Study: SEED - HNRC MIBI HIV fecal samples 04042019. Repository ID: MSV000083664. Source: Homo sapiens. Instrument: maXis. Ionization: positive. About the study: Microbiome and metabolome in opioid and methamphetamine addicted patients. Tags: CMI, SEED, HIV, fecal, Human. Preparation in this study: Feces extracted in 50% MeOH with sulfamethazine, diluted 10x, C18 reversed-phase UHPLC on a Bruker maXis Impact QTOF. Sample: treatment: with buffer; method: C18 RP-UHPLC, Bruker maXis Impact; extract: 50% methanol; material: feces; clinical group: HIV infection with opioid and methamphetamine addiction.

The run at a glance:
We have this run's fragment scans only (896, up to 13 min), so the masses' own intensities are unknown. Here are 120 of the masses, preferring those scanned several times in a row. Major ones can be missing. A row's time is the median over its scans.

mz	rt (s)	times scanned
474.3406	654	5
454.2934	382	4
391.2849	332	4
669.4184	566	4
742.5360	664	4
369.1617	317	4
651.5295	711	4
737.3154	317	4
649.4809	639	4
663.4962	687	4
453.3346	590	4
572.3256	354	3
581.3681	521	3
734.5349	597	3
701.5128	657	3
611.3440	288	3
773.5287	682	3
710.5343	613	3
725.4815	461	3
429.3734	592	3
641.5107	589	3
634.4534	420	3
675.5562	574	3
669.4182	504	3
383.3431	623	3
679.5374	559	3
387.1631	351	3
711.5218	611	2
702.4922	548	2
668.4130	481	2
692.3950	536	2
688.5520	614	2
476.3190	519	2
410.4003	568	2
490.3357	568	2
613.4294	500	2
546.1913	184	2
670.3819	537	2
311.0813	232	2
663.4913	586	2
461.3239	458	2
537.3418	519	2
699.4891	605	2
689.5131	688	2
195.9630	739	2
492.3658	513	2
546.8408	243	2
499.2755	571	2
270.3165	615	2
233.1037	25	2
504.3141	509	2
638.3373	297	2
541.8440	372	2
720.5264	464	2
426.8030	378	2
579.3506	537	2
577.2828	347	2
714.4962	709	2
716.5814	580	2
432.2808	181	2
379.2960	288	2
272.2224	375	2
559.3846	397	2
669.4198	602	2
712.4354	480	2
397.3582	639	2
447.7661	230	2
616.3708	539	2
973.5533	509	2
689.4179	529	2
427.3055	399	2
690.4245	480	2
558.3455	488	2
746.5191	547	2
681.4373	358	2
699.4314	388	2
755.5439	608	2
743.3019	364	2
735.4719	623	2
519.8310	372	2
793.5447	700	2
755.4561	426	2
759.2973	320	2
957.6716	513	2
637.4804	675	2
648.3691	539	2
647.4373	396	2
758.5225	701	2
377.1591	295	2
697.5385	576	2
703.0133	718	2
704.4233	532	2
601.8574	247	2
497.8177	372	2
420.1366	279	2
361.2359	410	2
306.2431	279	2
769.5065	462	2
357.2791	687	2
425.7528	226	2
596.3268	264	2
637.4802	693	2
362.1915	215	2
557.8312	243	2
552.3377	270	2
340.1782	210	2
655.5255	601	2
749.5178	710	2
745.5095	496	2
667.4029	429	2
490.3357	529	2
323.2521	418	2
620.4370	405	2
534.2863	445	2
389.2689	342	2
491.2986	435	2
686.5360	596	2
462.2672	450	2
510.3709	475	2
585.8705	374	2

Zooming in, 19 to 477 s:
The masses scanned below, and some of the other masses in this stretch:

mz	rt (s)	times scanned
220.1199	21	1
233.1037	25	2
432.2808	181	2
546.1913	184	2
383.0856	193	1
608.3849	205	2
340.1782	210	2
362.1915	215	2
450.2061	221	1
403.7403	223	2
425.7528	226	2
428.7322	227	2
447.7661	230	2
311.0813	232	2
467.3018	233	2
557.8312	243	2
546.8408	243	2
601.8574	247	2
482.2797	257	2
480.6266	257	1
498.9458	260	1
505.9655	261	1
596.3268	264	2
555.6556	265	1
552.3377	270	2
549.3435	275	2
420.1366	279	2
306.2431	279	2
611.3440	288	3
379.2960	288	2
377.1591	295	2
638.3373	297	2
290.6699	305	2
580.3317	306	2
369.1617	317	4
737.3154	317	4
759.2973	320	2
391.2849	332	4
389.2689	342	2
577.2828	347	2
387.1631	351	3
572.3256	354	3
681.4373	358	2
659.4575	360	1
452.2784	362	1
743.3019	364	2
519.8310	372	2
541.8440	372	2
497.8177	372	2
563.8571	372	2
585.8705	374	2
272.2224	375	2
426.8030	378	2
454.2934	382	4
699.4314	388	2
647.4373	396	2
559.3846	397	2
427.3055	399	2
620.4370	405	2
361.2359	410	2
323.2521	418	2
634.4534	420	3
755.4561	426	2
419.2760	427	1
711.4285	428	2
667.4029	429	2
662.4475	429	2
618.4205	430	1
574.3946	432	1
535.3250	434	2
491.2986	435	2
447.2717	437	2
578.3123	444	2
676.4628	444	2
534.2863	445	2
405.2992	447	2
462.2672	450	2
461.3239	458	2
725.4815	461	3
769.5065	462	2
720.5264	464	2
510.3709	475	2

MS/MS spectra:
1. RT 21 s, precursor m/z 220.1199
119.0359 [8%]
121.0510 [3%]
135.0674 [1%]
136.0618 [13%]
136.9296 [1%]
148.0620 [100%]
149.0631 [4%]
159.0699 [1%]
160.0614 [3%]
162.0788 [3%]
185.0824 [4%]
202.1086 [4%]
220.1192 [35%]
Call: The ion is C10H14N5O+. Estimated probability 1.00.
Annotated peaks:
119.0359 = C5H3N4+
136.0618 = C5H6N5+ (loss of C5H8O)
148.0620 = C6H6N5+ (loss of C4H8O)
220.1192 = C10H14N5O+ precursor

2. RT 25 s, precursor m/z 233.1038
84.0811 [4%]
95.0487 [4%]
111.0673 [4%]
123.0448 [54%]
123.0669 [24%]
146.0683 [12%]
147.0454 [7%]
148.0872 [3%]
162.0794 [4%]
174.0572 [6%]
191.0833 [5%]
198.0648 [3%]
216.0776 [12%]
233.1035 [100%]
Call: Ion C11H13N4O2+, likely [M+H]+ of C11H12N4O2; structure open. Estimated probability 0.97. Likely class: Phenols.
Annotated peaks:
84.0811 = C5H10N+
95.0487 = C6H7O+
111.0673 = C4H7N4+
123.0448 = C7H7O2+
123.0669 = C5H7N4+
147.0454 = C9H7O2+ (loss of C2H6N4)
148.0872 = C8H10N3+ (loss of C3H3NO2)
216.0776 = C11H10N3O2+ (loss of NH3)
233.1035 = C11H13N4O2+ precursor
Ranked candidates for C11H12N4O2 [M+H]+:
46% 5-[(2,4-diaminopyrimidin-5-yl)methyl]benzene-1,3-diol, Nc1ncc(Cc2cc(O)cc(O)c2)c(N)n1
9% 4-[(2,4-diaminopyrimidin-5-yl)methyl]benzene-1,2-diol, Nc1ncc(Cc2ccc(O)c(O)c2)c(N)n1
45% something else

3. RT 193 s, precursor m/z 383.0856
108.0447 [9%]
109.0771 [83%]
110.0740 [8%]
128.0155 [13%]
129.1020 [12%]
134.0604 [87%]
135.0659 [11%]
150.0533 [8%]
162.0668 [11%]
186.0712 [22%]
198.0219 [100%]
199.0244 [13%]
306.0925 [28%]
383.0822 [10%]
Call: By mass alone: 109.0771 C6H9N2+, 108.0447 C6H6NO+. No confident formula. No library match.

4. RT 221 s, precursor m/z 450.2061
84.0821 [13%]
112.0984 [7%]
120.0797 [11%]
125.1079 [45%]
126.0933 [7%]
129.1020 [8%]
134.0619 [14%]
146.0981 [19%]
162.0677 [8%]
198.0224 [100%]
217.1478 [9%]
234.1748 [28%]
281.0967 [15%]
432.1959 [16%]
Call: Formula only (level 4): C23H24FN7O2, [M+H]+.
Annotated peaks:
125.1079 = C7H13N2+
129.1020 = C6H13N2O+
134.0619 = C5H9FNO2+
146.0981 = C7H13FNO+
162.0677 = C5H9FN3O2+
432.1959 = C23H23FN7O+ (loss of H2O)

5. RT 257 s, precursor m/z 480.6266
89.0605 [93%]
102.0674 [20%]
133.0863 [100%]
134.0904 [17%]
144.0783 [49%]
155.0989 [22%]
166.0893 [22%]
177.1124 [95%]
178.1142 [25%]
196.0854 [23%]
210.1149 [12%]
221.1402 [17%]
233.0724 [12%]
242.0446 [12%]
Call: By mass alone: 133.0863 C6H13O3+, 89.0605 C4H9O2+. Often a marker: 133.0863 (polyethylene glycol unit), 89.0605 (polyethylene glycol unit); isomers are possible. No confident formula. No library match.

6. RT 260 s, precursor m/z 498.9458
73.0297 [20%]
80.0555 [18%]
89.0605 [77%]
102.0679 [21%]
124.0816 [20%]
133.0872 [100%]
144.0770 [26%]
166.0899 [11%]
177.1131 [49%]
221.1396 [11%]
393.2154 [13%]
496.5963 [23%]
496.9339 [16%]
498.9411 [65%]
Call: By mass alone: 144.0770 C5H10N3O2+, 89.0605 C4H9O2+. Often a marker: 89.0605 (polyethylene glycol unit); isomers are possible. No confident formula. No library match.

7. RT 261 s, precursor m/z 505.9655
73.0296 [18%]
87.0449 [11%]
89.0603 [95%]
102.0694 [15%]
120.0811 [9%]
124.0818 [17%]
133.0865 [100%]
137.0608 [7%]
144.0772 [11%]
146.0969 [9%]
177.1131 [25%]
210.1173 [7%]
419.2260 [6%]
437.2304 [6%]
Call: By mass alone: 146.0969 C10H12N+, 144.0772 C5H10N3O2+, 137.0608 C8H9O2+, 133.0865 C6H13O3+, 120.0811 C8H10N+, 89.0603 C4H9O2+, 87.0449 C4H7O2+. Often a marker: 133.0865 (polyethylene glycol unit), 89.0603 (polyethylene glycol unit); isomers are possible. No confident formula. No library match.

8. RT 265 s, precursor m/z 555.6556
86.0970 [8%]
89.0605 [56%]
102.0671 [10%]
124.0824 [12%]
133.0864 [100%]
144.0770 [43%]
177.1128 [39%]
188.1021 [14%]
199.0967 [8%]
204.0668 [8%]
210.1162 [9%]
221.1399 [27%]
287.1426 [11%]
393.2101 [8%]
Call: By mass alone: 144.0770 C5H10N3O2+, 133.0864 C6H13O3+, 89.0605 C4H9O2+, 86.0970 C5H12N+. Often a marker: 133.0864 (polyethylene glycol unit), 89.0605 (polyethylene glycol unit); isomers are possible. No confident formula. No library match.

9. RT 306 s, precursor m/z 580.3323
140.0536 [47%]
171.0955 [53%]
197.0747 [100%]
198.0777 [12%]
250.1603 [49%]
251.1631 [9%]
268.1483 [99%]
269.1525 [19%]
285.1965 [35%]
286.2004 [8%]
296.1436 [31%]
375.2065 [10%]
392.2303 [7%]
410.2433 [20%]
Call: Ion C32H46N5O3S+, likely [M+H]+ of C32H45N5O3S; structure open. Estimated probability 0.94. Likely class: Carboxylic acids and derivatives.
Annotated peaks:
140.0536 = C7H10NS+
171.0955 = C8H15N2S+
197.0747 = C9H13N2OS+
268.1483 = C13H22N3OS+
285.1965 = C18H25N2O+
410.2433 = C24H32N3O3+
Ranked candidates for C32H45N5O3S [M+H]+:
60% CC(C)c1nc(CN(C)C(=O)NC(C(=O)NC(Cc2ccccc2)CC(O)C(N)Cc2ccccc2)C(C)C)cs1
40% something else

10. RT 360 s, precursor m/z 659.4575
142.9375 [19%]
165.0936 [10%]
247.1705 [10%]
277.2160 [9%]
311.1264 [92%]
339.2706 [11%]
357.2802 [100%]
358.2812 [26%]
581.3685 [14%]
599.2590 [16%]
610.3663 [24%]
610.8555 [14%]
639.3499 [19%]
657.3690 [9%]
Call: No confident formula. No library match.

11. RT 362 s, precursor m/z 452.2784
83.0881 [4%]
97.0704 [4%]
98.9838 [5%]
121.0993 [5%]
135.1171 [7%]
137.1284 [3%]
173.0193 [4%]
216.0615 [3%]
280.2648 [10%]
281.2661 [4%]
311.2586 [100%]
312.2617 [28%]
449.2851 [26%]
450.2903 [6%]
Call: Fragments are those of a lysophosphatidylethanolamine. Mass fits LPE 16:1, C21H42NO7P, as [M+H]+. The chain is known only by its carbons and double bonds.
Annotated peaks:
98.9838 = H4O4P+
135.1171 = C10H15+
280.2648 = C18H34NO+
311.2586 = C19H35O3+

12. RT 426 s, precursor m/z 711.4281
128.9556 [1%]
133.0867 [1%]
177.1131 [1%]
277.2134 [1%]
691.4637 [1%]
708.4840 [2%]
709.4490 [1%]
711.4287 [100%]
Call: The ion is C36H64NaO12+. This ion alone may not settle the call.

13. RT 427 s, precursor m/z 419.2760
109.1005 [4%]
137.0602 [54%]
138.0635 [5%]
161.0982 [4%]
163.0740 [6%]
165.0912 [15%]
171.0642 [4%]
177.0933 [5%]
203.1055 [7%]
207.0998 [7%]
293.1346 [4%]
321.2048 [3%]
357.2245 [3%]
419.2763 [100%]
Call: Tentative composition C23H40NaO5+. This ion alone may not settle the call. Estimated probability 0.59.
Annotated peaks:
109.1005 = C8H13+
137.0602 = C8H9O2+
163.0740 = C8H12NaO2+
165.0912 = C10H13O2+
171.0642 = C6H12NaO4+
203.1055 = C11H16NaO2+
207.0998 = C10H16NaO3+
321.2048 = C17H30NaO4+ (loss of C6H10O)
419.2763 = C23H40NaO5+ precursor

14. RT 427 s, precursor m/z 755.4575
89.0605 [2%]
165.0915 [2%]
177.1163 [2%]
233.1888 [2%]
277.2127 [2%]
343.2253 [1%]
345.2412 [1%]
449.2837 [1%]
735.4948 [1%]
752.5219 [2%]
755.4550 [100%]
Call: Ion C38H68NaO13+, likely [M+Na]+ of C38H68O13; structure open. This ion alone may not settle the call. Estimated probability 0.84.
Annotated peaks:
89.0605 = C4H9O2+
165.0915 = C10H13O2+
233.1888 = C14H26NaO+
343.2253 = C20H32NaO3+
345.2412 = C20H34NaO3+
755.4550 = C38H68NaO13+ precursor

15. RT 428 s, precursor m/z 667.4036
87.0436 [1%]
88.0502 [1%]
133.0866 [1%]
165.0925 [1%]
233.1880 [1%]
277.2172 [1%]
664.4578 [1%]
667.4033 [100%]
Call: Tentatively CCCCCCCCc1ccc(OCCOCCOCCOCCOCCOCCOCCOCCOCCOC(C)=O)cc1 or a related isomer (C34H60O11, [M+Na]+). This ion alone may not settle the call. Estimated probability 0.51.
Annotated peaks:
87.0436 = C4H7O2+
133.0866 = C6H13O3+
165.0925 = C10H13O2+
233.1880 = C14H26NaO+
277.2172 = C18H29O2+
667.4033 = C34H60NaO11+ precursor

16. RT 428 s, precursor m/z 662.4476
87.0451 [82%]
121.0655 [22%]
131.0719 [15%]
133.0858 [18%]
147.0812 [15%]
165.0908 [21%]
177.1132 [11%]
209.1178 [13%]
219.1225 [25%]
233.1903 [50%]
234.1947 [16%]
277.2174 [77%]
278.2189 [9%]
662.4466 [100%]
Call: Appears at about the same time as scan 15, and the two masses fit one molecule, C34H60O11, as [M+Na]+ there and [M+NH4]+ here. Tentatively CCCCCCCCc1ccc(OCCOCCOCCOCCOCCOCCOCCOCCOCCOC(C)=O)cc1 or a related isomer (C34H60O11, [M+NH4]+). Estimated probability 0.52.
Annotated peaks:
87.0451 = C4H7O2+
121.0655 = C8H9O+
133.0858 = C6H13O3+
147.0812 = C10H11O+
165.0908 = C10H13O2+
177.1132 = C8H17O4+
209.1178 = C12H17O3+
219.1225 = C10H19O5+
233.1903 = C16H25O+
277.2174 = C18H29O2+
662.4466 = C34H64NO11+ precursor
Ranked candidates for C34H60O11 [M+NH4]+:
22% CCCCCCCCc1ccc(OCCOCCOCCOCCOCCOCCOCCOCCOCCOC(C)=O)cc1
6% CC(=O)OCCOCCOCCOCCOCCOCCOCCOCCOCCOc1ccc(C(C)(C)CC(C)(C)C)cc1 (in silico)
72% something else

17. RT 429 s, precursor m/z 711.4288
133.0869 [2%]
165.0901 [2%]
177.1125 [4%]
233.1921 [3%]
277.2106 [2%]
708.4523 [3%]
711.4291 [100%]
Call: The ion is C36H64NaO12+. This ion alone may not settle the call.

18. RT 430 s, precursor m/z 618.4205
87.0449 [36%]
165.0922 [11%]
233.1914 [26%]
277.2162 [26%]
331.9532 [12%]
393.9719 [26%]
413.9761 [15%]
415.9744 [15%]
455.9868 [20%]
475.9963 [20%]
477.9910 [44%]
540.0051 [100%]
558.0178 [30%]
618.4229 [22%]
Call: The ion is C32H60NO10+. Some main peaks are unassigned, so the spectrum may be mixed.

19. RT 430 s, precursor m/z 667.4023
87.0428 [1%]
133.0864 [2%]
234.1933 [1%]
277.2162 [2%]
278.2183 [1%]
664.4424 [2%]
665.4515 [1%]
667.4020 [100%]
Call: The ion is C34H60NaO11+. This ion alone may not settle the call.

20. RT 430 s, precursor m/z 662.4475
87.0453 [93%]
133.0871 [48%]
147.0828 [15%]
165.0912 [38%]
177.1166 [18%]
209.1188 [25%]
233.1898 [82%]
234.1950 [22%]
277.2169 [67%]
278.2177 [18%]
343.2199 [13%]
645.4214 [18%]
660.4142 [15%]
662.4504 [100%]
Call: Comes out with scan 15, and together they fit one molecule, C34H60O11, as [M+Na]+ there and [M+NH4]+ here. That would make the ion C34H64NO11+.
Annotated peaks:
133.0871 = C6H13O3+
165.0912 = C10H13O2+
209.1188 = C12H17O3+
233.1898 = C16H25O+
277.2169 = C18H29O2+
645.4214 = C34H61O11+ (loss of NH3)
662.4504 = C34H64NO11+ precursor
Ranked candidates for C34H60O11 [M+NH4]+:
44% CCCCCCCCc1ccc(OCCOCCOCCOCCOCCOCCOCCOCCOCCOC(C)=O)cc1
5% CC(=O)OCCOCCOCCOCCOCCOCCOCCOCCOCCOc1ccc(C(C)(C)CC(C)(C)C)cc1 (in silico)
51% something else

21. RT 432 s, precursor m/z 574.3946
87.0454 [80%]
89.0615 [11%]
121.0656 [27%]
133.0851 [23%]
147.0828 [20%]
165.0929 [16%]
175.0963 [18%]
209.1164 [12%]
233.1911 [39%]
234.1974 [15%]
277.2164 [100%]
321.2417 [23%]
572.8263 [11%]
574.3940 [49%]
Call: Tentatively CCCCCCCCc1ccc(OCCOCCOCCOCCOCCOCCOCCOC(C)=O)cc1 (C30H52O9, [M+NH4]+). This scan alone may not settle the call. Estimated probability 0.51.
Annotated peaks:
121.0656 = C8H9O+
175.0963 = C8H15O4+
233.1911 = C16H25O+
277.2164 = C18H29O2+
574.3940 = C30H56NO9+ precursor
Ranked candidates for C30H52O9 [M+NH4]+:
51% CCCCCCCCc1ccc(OCCOCCOCCOCCOCCOCCOCCOC(C)=O)cc1
49% something else

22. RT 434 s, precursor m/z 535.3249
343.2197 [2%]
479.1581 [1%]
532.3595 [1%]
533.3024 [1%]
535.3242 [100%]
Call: Tentative composition C28H48NaO8+. This scan alone may not settle the call.

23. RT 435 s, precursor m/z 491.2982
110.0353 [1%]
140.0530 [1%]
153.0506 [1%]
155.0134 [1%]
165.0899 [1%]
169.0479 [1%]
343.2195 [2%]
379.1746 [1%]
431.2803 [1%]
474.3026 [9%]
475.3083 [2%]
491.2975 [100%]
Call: Tentative composition C26H44NaO7+. This scan alone may not settle the call.

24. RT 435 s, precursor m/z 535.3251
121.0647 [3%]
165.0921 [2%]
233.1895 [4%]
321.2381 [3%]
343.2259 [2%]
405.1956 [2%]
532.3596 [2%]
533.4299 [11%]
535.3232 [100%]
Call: Tentative composition C28H48NaO8+. This scan alone may not settle the call.

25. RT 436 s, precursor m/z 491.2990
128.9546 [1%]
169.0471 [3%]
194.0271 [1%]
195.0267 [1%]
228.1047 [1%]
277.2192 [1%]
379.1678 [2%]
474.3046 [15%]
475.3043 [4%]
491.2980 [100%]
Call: Tentative composition C26H44NaO7+. This scan alone may not settle the call.

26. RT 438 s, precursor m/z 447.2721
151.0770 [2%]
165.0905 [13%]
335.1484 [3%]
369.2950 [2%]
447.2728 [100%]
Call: Tentative composition C24H40NaO6+. This scan alone may not settle the call.

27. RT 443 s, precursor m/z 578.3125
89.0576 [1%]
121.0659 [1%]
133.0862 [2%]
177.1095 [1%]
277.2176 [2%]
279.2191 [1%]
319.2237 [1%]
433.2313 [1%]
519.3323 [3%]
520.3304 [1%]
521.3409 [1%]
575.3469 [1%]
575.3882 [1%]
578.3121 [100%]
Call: Tentative composition C29H49NNaO7S+. This ion alone may not settle the call. Estimated probability 0.72.
Annotated peaks:
121.0659 = C8H9O+
277.2176 = C18H29O2+
519.3323 = C28H48NaO7+ (loss of CHNS)
520.3304 = C29H46NO7+
578.3121 = C29H49NNaO7S+ precursor

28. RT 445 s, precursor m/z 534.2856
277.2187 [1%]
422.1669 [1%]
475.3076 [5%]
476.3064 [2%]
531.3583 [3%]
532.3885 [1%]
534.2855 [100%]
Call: Tentative composition C27H45NNaO6S+. This scan alone may not settle the call.

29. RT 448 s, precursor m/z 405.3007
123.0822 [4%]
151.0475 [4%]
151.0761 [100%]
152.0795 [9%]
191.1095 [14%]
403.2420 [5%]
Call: Tentatively 11'-Carboxy-gamma-chromanol, Cc1c(O)cc2c(c1C)OC(C)(CCCC(C)CCCC(C)CCC(=O)O)CC2 or a related isomer (C25H40O4, [M+H]+). This scan alone may not settle the call. Estimated probability 0.62.
Annotated peaks:
151.0761 = C9H11O2+

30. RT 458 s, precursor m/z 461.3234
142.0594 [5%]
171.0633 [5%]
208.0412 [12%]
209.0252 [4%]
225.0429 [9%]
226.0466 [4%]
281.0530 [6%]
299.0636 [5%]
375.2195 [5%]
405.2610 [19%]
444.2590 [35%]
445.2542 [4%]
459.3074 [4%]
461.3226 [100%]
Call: Mass differences fit C4H8 to 405.2610. No confident formula. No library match.

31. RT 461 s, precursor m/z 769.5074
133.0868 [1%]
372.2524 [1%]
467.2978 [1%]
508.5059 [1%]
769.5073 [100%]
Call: Ion C40H74NaO12+, likely [M+Na]+ of C40H74O12; structure open. This ion alone may not settle the call. Estimated probability 0.85.
Annotated peaks:
133.0868 = C6H13O3+
467.2978 = C24H44NaO7+
769.5073 = C40H74NaO12+ precursor

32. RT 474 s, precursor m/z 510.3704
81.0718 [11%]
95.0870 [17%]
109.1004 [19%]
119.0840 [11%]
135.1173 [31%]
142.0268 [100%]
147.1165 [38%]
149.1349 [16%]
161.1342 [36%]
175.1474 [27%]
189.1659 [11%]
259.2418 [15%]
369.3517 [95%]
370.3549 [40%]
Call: Tentative composition C29H53NO4P+. This scan alone may not settle the call. Estimated probability 0.72.
Annotated peaks:
135.1173 = C10H15+
142.0268 = C2H9NO4P+
147.1165 = C11H15+
259.2418 = C19H31+
369.3517 = C27H45+
Ranked candidates for C29H52NO4P [M+H]+:
14% CC(C)CCCC(C)C1CCC2C3CC=C4CC(OP(=O)(O)OCCN)CCC4(C)C3CCC12C
86% something else

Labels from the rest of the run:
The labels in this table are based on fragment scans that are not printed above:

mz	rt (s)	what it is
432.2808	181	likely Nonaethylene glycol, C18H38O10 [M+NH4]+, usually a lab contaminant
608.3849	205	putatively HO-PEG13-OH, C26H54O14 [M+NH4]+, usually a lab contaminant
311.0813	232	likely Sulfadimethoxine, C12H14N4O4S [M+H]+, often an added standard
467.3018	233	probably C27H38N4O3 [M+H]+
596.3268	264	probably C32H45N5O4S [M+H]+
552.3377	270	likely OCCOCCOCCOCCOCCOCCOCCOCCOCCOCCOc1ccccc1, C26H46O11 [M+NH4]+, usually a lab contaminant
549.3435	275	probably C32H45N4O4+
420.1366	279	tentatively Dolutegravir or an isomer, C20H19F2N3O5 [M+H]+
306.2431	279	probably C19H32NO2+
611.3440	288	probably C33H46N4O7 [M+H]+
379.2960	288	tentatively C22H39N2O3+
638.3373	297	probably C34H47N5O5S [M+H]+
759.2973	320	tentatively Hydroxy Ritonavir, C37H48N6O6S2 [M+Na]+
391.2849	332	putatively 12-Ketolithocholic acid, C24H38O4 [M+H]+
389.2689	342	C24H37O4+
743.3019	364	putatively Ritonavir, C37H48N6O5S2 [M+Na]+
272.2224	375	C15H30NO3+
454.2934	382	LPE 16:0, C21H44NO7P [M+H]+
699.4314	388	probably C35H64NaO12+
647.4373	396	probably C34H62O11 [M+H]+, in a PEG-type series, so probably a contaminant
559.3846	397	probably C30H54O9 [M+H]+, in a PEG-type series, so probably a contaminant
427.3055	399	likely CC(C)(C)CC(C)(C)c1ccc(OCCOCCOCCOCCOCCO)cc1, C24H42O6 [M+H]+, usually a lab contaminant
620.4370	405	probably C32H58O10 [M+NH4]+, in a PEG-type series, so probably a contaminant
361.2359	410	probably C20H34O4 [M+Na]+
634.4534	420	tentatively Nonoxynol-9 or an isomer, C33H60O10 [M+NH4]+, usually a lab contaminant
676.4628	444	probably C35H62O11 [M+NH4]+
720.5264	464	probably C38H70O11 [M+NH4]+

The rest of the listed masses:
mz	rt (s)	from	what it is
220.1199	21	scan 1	C10H14N5O+
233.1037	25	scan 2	probably C11H12N4O2 [M+H]+
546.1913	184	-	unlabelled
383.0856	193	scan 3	unlabelled
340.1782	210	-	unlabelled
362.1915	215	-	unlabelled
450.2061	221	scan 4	probably C23H24FN7O2 [M+H]+
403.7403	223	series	likely an ethoxylated polymer, in a series 44.026 Da apart in neutral mass
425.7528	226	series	likely an ethoxylated polymer, in a series 44.026 Da apart in neutral mass
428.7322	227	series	likely an ethoxylated polymer, in a series 44.026 Da apart in neutral mass
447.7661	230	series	likely an ethoxylated polymer, in a series 44.026 Da apart in neutral mass
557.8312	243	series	likely an ethoxylated polymer, in a series 44.026 Da apart in neutral mass
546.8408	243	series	likely an ethoxylated polymer, in a series 44.026 Da apart in neutral mass
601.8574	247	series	likely an ethoxylated polymer, in a series 44.026 Da apart in neutral mass
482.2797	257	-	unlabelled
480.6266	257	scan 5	unlabelled
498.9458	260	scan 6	unlabelled
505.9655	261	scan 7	unlabelled
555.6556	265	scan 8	unlabelled
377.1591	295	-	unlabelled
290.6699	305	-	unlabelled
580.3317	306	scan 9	probably C32H45N5O3S [M+H]+
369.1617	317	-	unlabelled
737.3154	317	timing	probably [M+H]+ of the molecule that gives 759.2973 (tentatively Hydroxy Ritonavir)
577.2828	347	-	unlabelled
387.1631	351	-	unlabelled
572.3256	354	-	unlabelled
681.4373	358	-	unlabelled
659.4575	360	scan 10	unlabelled
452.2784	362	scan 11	LPE 16:1, C21H42NO7P [M+H]+
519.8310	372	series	likely an ethoxylated polymer, in a series 44.026 Da apart in neutral mass
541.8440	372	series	likely an ethoxylated polymer, in a series 44.026 Da apart in neutral mass
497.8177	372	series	likely an ethoxylated polymer, in a series 44.026 Da apart in neutral mass
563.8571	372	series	likely an ethoxylated polymer, in a series 44.026 Da apart in neutral mass
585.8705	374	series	likely an ethoxylated polymer, in a series 44.026 Da apart in neutral mass
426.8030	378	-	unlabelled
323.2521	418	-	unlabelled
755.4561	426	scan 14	probably C38H68O13 [M+Na]+
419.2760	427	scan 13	tentatively C23H40NaO5+
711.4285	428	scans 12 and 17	probably C36H64NaO12+
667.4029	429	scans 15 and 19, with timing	probably [M+Na]+ of the molecule that gives 662.4475 (C34H60O11), usually a lab contaminant
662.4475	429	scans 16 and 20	tentatively CCCCCCCCc1ccc(OCCOCCOCCOCCOCCOCCOCCOCCOCCOC(C)=O)cc1 or an isomer, C34H60O11 [M+NH4]+, usually a lab contaminant
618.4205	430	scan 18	probably C32H60NO10+ (the spectrum may be mixed), in a PEG-type series, so probably a contaminant
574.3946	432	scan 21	tentatively CCCCCCCCc1ccc(OCCOCCOCCOCCOCCOCCOCCOC(C)=O)cc1, C30H52O9 [M+NH4]+, usually a lab contaminant
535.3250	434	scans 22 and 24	tentatively C28H48NaO8+
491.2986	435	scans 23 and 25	tentatively C26H44NaO7+
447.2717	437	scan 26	tentatively C24H40NaO6+
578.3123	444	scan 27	tentatively C29H49NNaO7S+
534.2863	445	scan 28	tentatively C27H45NNaO6S+
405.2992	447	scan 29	tentatively 11'-Carboxy-gamma-chromanol or an isomer, C25H40O4 [M+H]+
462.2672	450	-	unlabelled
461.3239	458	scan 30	unlabelled
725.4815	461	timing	probably [M+Na]+ of the molecule that gives 720.5264 (C38H70O11)
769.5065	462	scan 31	probably C40H74O12 [M+Na]+, in a PEG-type series, so probably a contaminant
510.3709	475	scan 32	tentatively C29H53NO4P+

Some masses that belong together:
- At 320 s, 2 masses probably come from one molecule, tentatively Hydroxy Ritonavir (C37H48N6O6S2): 759.2973 [M+Na]+ and 737.3154 [M+H]+.
- At 429 s, 2 masses probably come from one molecule, tentatively CCCCCCCCc1ccc(OCCOCCOCCOCCOCCOCCOCCOCCOCCOC(C)=O)cc1 or an isomer (C34H60O11), usually a lab contaminant: 662.4475 [M+NH4]+ and 667.4029 [M+Na]+.
- At 464 s, 2 masses probably come from one molecule, C38H70O11: 720.5264 [M+NH4]+ and 725.4815 [M+Na]+.